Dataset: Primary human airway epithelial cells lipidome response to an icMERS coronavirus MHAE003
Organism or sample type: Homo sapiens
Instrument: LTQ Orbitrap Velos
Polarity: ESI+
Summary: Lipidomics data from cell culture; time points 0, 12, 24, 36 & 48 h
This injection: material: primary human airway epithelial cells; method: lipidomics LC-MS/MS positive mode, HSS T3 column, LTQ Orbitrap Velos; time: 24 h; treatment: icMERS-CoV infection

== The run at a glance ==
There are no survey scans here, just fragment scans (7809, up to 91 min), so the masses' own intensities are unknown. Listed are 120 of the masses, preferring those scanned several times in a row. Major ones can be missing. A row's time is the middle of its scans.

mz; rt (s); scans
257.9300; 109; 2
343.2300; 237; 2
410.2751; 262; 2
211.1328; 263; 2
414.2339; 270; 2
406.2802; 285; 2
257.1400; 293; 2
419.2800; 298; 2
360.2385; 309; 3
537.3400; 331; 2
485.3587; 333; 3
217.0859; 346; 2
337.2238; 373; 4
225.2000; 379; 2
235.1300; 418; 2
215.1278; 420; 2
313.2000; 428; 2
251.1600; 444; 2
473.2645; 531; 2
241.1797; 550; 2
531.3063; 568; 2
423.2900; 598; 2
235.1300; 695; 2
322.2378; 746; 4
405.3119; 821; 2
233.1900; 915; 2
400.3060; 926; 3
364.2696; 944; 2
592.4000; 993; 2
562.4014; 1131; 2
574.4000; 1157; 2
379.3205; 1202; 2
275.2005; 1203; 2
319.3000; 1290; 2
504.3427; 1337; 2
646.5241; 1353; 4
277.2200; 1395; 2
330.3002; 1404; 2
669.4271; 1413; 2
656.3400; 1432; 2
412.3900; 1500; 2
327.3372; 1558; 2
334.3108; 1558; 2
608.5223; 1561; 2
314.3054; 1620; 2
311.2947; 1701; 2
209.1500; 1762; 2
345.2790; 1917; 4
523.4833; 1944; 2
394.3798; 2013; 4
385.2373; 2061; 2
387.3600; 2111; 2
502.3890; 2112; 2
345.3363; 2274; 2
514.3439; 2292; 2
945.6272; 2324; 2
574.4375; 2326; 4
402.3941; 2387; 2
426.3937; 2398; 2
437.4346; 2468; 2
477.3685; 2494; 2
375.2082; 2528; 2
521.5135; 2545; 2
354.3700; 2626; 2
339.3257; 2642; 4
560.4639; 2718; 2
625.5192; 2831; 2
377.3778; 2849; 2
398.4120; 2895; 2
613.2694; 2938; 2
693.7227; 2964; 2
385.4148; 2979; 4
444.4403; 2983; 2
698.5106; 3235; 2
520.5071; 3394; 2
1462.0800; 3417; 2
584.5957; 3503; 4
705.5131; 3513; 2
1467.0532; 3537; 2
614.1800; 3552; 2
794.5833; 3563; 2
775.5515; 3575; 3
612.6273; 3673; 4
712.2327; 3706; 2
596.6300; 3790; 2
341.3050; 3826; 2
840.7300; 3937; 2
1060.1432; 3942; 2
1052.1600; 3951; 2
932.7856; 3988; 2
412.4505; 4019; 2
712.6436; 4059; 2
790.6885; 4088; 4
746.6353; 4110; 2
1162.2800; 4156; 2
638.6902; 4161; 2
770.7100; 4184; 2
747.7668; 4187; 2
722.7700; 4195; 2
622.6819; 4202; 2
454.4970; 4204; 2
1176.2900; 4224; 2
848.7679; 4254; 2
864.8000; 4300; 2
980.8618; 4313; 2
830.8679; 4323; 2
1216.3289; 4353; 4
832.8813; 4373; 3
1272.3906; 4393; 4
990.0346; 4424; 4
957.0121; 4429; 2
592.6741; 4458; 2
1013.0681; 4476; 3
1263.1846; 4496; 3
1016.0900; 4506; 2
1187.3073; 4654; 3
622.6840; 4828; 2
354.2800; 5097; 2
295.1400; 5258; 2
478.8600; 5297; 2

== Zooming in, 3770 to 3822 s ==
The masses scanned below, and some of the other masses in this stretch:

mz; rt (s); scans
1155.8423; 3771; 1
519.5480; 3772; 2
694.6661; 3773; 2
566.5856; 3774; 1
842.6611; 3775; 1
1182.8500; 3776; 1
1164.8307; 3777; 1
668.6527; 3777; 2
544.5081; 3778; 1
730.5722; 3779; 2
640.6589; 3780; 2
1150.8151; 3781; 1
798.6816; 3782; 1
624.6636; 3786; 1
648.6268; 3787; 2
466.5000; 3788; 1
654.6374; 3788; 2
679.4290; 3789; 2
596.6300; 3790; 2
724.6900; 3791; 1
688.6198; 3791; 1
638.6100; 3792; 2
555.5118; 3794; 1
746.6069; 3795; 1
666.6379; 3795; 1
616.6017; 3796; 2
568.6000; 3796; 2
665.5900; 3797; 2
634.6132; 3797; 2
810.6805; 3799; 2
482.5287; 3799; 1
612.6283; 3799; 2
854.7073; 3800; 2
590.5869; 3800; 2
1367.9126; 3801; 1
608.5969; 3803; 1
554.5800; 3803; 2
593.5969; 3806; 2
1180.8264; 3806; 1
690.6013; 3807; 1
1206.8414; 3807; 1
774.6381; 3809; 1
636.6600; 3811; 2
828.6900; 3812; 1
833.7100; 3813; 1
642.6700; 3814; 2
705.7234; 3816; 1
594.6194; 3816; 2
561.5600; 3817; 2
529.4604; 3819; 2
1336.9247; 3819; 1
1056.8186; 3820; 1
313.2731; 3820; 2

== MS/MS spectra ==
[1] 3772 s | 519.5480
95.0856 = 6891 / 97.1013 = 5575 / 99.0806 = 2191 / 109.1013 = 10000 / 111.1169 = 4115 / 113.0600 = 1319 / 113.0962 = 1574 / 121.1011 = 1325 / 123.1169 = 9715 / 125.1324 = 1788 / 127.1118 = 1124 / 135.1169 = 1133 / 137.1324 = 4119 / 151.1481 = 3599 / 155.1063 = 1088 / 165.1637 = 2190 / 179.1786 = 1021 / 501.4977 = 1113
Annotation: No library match. Ranked ion formulas (unconfirmed): C36H71O+, score 0.58. Top candidate: [M+H]+ of C36H70O. Assuming C36H71O+: assigned product ions: 179.1786 C13H23+, 165.1637 C12H21+, 151.1481 C11H19+, 137.1324 C10H17+, 135.1169 C10H15+, 127.1118 C8H15O+, 125.1324 C9H17+, 123.1169 C9H15+, 121.1011 C9H13+, 113.0962 C7H13O+, 111.1169 C8H15+, 109.1013 C8H13+, 99.0806 C6H11O+, 97.1013 C7H13+, 95.0856 C7H11+.

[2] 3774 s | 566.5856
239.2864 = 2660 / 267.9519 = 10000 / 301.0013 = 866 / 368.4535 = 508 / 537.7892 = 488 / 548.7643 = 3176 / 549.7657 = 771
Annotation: Best ion formula, uncertain: C37H76NO2+.

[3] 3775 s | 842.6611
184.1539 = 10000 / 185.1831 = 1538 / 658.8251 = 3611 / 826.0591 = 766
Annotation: Best ion formula, uncertain: C48H93NO8P+. This scan alone may not settle the call. Much of the strong signal is not assigned to this ion.

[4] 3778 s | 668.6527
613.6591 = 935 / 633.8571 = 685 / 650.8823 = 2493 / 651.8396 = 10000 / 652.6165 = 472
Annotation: Composition C42H86NO4+; not identified further. This scan alone may not settle the call. Much of the strong signal is not assigned to this ion.

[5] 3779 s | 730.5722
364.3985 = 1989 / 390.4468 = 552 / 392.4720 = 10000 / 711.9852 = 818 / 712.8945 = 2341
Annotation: Composition C41H81NO7P+; not identified further. This scan alone may not settle the call. Much of the strong signal is not assigned to this ion.

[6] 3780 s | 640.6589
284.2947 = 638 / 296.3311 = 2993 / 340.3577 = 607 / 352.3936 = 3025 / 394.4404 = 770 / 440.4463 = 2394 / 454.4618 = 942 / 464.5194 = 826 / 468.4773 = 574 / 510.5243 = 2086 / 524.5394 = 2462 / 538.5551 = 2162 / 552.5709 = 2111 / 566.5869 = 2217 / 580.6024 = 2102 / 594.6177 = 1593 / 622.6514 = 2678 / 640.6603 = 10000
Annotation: C41H86NO3+ fits the precursor's mass; [M+H]+ of C41H85NO3. Structure not assigned.
Peak assignments:
m/z 284.2947 C18H38NO+
m/z 296.3311 C20H42N+
m/z 340.3577 C22H46NO+
m/z 352.3936 C24H50N+
m/z 394.4404 C27H56N+
m/z 440.4463 C28H58NO2+
m/z 454.4618 C29H60NO2+
m/z 464.5194 C32H66N+
m/z 468.4773 C30H62NO2+
m/z 510.5243 C33H68NO2+
m/z 524.5394 C34H70NO2+
m/z 538.5551 C35H72NO2+
m/z 552.5709 C36H74NO2+
m/z 566.5869 C37H76NO2+
m/z 580.6024 C38H78NO2+
m/z 594.6177 C39H80NO2+
m/z 622.6514 C41H84NO2+
m/z 640.6603 C41H86NO3+ (precursor)

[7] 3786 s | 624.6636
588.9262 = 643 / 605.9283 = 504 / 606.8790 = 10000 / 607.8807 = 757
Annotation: Likely inorganic or metal-containing ion. This scan alone may not settle the call.

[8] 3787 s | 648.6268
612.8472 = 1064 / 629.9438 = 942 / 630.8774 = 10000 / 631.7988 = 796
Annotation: Composition C42H82NO3+; not identified further. This scan alone may not settle the call.

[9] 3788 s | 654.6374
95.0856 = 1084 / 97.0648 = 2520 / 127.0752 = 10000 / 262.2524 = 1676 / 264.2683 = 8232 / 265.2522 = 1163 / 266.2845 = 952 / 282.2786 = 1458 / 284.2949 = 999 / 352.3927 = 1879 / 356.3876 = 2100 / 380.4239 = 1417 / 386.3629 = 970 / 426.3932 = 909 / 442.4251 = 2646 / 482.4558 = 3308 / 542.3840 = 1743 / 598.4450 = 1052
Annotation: A weak lead: Cer 41:0;O3, C41H83NO4, [M+H]+.
Peak assignments:
m/z 95.0856 C7H11+
m/z 97.0648 C6H9O+
m/z 127.0752 C7H11O2+
m/z 262.2524 C18H32N+
m/z 264.2683 C18H34N+
m/z 265.2522 C18H33O+
m/z 266.2845 C18H36N+
m/z 282.2786 C18H36NO+
m/z 284.2949 C18H38NO+
m/z 352.3927 C24H50N+
m/z 356.3876 C23H50NO+
m/z 380.4239 C26H54N+
m/z 386.3629 C23H48NO3+
m/z 426.3932 C26H52NO3+
m/z 442.4251 C27H56NO3+
m/z 482.4558 C30H60NO3+

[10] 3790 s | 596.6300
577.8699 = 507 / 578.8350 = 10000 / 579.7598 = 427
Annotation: Likely inorganic or metal-containing ion. This scan alone may not settle the call.

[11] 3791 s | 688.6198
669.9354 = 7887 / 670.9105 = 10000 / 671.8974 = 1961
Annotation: Composition C42H83NNaO4+; not identified further. Another ion of the same compound would help confirm this.

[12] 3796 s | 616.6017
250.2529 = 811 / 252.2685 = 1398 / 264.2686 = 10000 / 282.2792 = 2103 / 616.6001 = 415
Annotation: Composition C41H78NO2+; not identified further. Likely class: Sphingolipids.
Peak assignments:
m/z 250.2529 C17H32N+
m/z 252.2685 C17H34N+
m/z 264.2686 C18H34N+
m/z 282.2792 C18H36NO+
m/z 616.6001 C41H78NO2+ (precursor)

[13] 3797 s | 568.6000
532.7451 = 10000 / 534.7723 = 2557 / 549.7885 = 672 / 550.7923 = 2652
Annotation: Likely inorganic or metal-containing ion.

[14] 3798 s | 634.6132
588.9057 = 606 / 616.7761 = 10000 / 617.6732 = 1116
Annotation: Composition C41H80NO3+; not identified further. This scan alone may not settle the call.

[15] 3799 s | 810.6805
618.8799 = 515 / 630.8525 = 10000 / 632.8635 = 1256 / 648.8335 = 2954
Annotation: Best ion formula, uncertain: C48H92NO8+. Much of the strong signal is not assigned to this ion.

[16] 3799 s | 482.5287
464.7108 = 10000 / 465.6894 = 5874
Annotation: Likely inorganic or metal-containing ion. This scan alone may not settle the call.

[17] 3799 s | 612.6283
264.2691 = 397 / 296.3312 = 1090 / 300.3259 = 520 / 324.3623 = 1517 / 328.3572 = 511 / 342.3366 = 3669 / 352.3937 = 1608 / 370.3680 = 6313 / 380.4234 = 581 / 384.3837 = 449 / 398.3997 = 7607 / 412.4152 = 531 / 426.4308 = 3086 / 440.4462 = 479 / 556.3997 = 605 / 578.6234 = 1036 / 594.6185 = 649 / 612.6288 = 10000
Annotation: Best ion formula, uncertain: C39H82NO3+.
Peak assignments:
m/z 264.2691 C18H34N+
m/z 296.3312 C20H42N+
m/z 300.3259 C19H42NO+
m/z 324.3623 C22H46N+
m/z 328.3572 C21H46NO+
m/z 342.3366 C21H44NO2+
m/z 352.3937 C24H50N+
m/z 370.3680 C23H48NO2+
m/z 380.4234 C26H54N+
m/z 384.3837 C24H50NO2+
m/z 398.3997 C25H52NO2+
m/z 412.4152 C26H54NO2+
m/z 426.4308 C27H56NO2+
m/z 440.4462 C28H58NO2+
m/z 594.6185 C39H80NO2+
m/z 612.6288 C39H82NO3+ (precursor)

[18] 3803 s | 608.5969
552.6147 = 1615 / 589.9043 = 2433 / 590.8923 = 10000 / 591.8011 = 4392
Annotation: Composition C39H78NO3+; not identified further. This scan alone may not settle the call.

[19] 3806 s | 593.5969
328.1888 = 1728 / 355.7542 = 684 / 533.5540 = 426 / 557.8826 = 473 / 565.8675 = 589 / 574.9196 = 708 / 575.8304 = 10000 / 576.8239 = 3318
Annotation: Composition C38H77N2O2+; not identified further. This scan alone may not settle the call.

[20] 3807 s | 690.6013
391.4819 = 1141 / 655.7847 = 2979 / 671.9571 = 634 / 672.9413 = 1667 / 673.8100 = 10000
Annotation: Composition C43H80NO5+; not identified further. This scan alone may not settle the call. Much of the strong signal is not assigned to this ion.

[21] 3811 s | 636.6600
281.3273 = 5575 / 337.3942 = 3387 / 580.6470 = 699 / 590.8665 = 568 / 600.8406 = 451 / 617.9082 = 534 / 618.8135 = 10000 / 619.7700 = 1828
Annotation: Best ion formula, uncertain: C42H86NO2+. This scan alone may not settle the call.

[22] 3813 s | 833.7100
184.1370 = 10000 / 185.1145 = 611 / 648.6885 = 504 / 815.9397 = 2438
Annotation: Best ion formula, uncertain: C47H98N2O7P+. This scan alone may not settle the call.

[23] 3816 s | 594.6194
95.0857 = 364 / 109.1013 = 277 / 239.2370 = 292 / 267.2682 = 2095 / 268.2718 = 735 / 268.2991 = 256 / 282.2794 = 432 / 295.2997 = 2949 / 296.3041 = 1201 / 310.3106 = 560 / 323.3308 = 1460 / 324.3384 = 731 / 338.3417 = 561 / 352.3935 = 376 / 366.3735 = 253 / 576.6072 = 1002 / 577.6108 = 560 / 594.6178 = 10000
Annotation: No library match. Ranked ion formulas (unconfirmed): C39H80NO2+, score 0.88. Top candidate: [M+H]+ of C39H79NO2. Assuming C39H80NO2+: assigned ions: 576.6072 C39H78NO+, 366.3735 C24H48NO+, 352.3935 C24H50N+, 338.3417 C22H44NO+, 323.3308 C22H43O+, 310.3106 C20H40NO+, 295.2997 C20H39O+, 282.2794 C18H36NO+, 268.2991 C18H38N+, 267.2682 C18H35O+, 239.2370 C16H31O+, 109.1013 C8H13+, 95.0857 C7H11+.

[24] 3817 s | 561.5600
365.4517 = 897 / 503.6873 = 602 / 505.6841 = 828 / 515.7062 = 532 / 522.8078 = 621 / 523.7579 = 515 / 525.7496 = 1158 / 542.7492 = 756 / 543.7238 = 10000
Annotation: Best ion formula, uncertain: C38H73O2+. This scan alone may not settle the call.

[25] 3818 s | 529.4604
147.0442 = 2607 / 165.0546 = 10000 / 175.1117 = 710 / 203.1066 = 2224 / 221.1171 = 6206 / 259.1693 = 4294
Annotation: [M+H]+ of C35H60O3; a weak lead is CCCCCCCCCCCCCCCCCCOC(=O)C=Cc1cc(C(C)(C)C)c(O)c(C(C)(C)C)c1 or something close to it. Likely class: Fatty Acyls.
Peak assignments:
m/z 147.0442 C9H7O2+
m/z 165.0546 C9H9O3+
m/z 175.1117 C12H15O+
m/z 203.1066 C13H15O2+
m/z 221.1171 C13H17O3+
m/z 259.1693 C17H23O2+

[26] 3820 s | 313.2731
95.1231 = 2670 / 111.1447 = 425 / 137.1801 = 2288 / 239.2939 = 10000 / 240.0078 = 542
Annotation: Best ion formula, uncertain: C19H37O3+. This scan alone may not settle the call.

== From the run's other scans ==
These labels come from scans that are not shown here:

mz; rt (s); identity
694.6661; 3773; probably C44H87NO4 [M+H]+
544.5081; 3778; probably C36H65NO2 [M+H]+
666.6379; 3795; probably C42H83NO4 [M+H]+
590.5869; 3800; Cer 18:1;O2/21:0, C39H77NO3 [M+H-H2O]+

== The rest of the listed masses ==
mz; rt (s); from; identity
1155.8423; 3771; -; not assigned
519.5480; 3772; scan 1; not assigned
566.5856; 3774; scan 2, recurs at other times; tentatively C37H76NO2+ (perhaps background, or a peak's tail)
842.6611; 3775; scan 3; tentatively C48H93NO8P+ (the spectrum may be mixed)
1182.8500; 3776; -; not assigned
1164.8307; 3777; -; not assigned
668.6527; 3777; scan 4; probably C42H86NO4+ (the spectrum may be mixed)
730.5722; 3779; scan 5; probably C41H81NO7P+ (the spectrum may be mixed)
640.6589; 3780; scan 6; probably C41H85NO3 [M+H]+
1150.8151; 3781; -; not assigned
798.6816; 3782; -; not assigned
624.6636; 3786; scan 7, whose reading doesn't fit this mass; not assigned
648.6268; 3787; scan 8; probably C42H82NO3+
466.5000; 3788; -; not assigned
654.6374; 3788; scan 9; tentatively Cer 41:0;O3, C41H83NO4 [M+H]+
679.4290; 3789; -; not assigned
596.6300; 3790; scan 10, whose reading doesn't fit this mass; not assigned
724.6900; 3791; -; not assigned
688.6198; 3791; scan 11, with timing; probably [M+Na]+ of the molecule that gives 666.6379 (C42H83NO4)
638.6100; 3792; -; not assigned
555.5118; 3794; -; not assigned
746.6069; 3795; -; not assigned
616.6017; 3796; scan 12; C41H78NO2+
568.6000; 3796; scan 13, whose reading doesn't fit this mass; not assigned
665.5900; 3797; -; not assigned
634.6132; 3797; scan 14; probably C41H80NO3+
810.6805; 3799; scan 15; tentatively C48H92NO8+ (the spectrum may be mixed)
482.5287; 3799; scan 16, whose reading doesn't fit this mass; not assigned
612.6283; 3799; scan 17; tentatively C39H82NO3+
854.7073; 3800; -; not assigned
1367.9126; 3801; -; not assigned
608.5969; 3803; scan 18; probably C39H78NO3+
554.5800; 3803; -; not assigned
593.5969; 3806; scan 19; probably C38H77N2O2+
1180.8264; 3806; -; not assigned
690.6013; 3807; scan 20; probably C43H80NO5+ (the spectrum may be mixed)
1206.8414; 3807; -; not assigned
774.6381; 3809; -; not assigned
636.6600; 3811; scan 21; tentatively C42H86NO2+
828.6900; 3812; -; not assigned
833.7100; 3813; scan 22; tentatively C47H98N2O7P+
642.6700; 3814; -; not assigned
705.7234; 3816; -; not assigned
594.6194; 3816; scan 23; not assigned
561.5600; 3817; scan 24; tentatively C38H73O2+
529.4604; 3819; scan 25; tentatively CCCCCCCCCCCCCCCCCCOC(=O)C=Cc1cc(C(C)(C)C)c(O)c(C(C)(C)C)c1 or an isomer, C35H60O3 [M+H]+, usually a lab contaminant
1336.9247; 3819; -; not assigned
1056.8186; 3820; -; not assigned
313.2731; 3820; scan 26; tentatively C19H37O3+

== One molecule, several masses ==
- At 3795 s, 2 masses probably come from one molecule, C42H83NO4: 666.6379 [M+H]+ and 688.6198 [M+Na]+.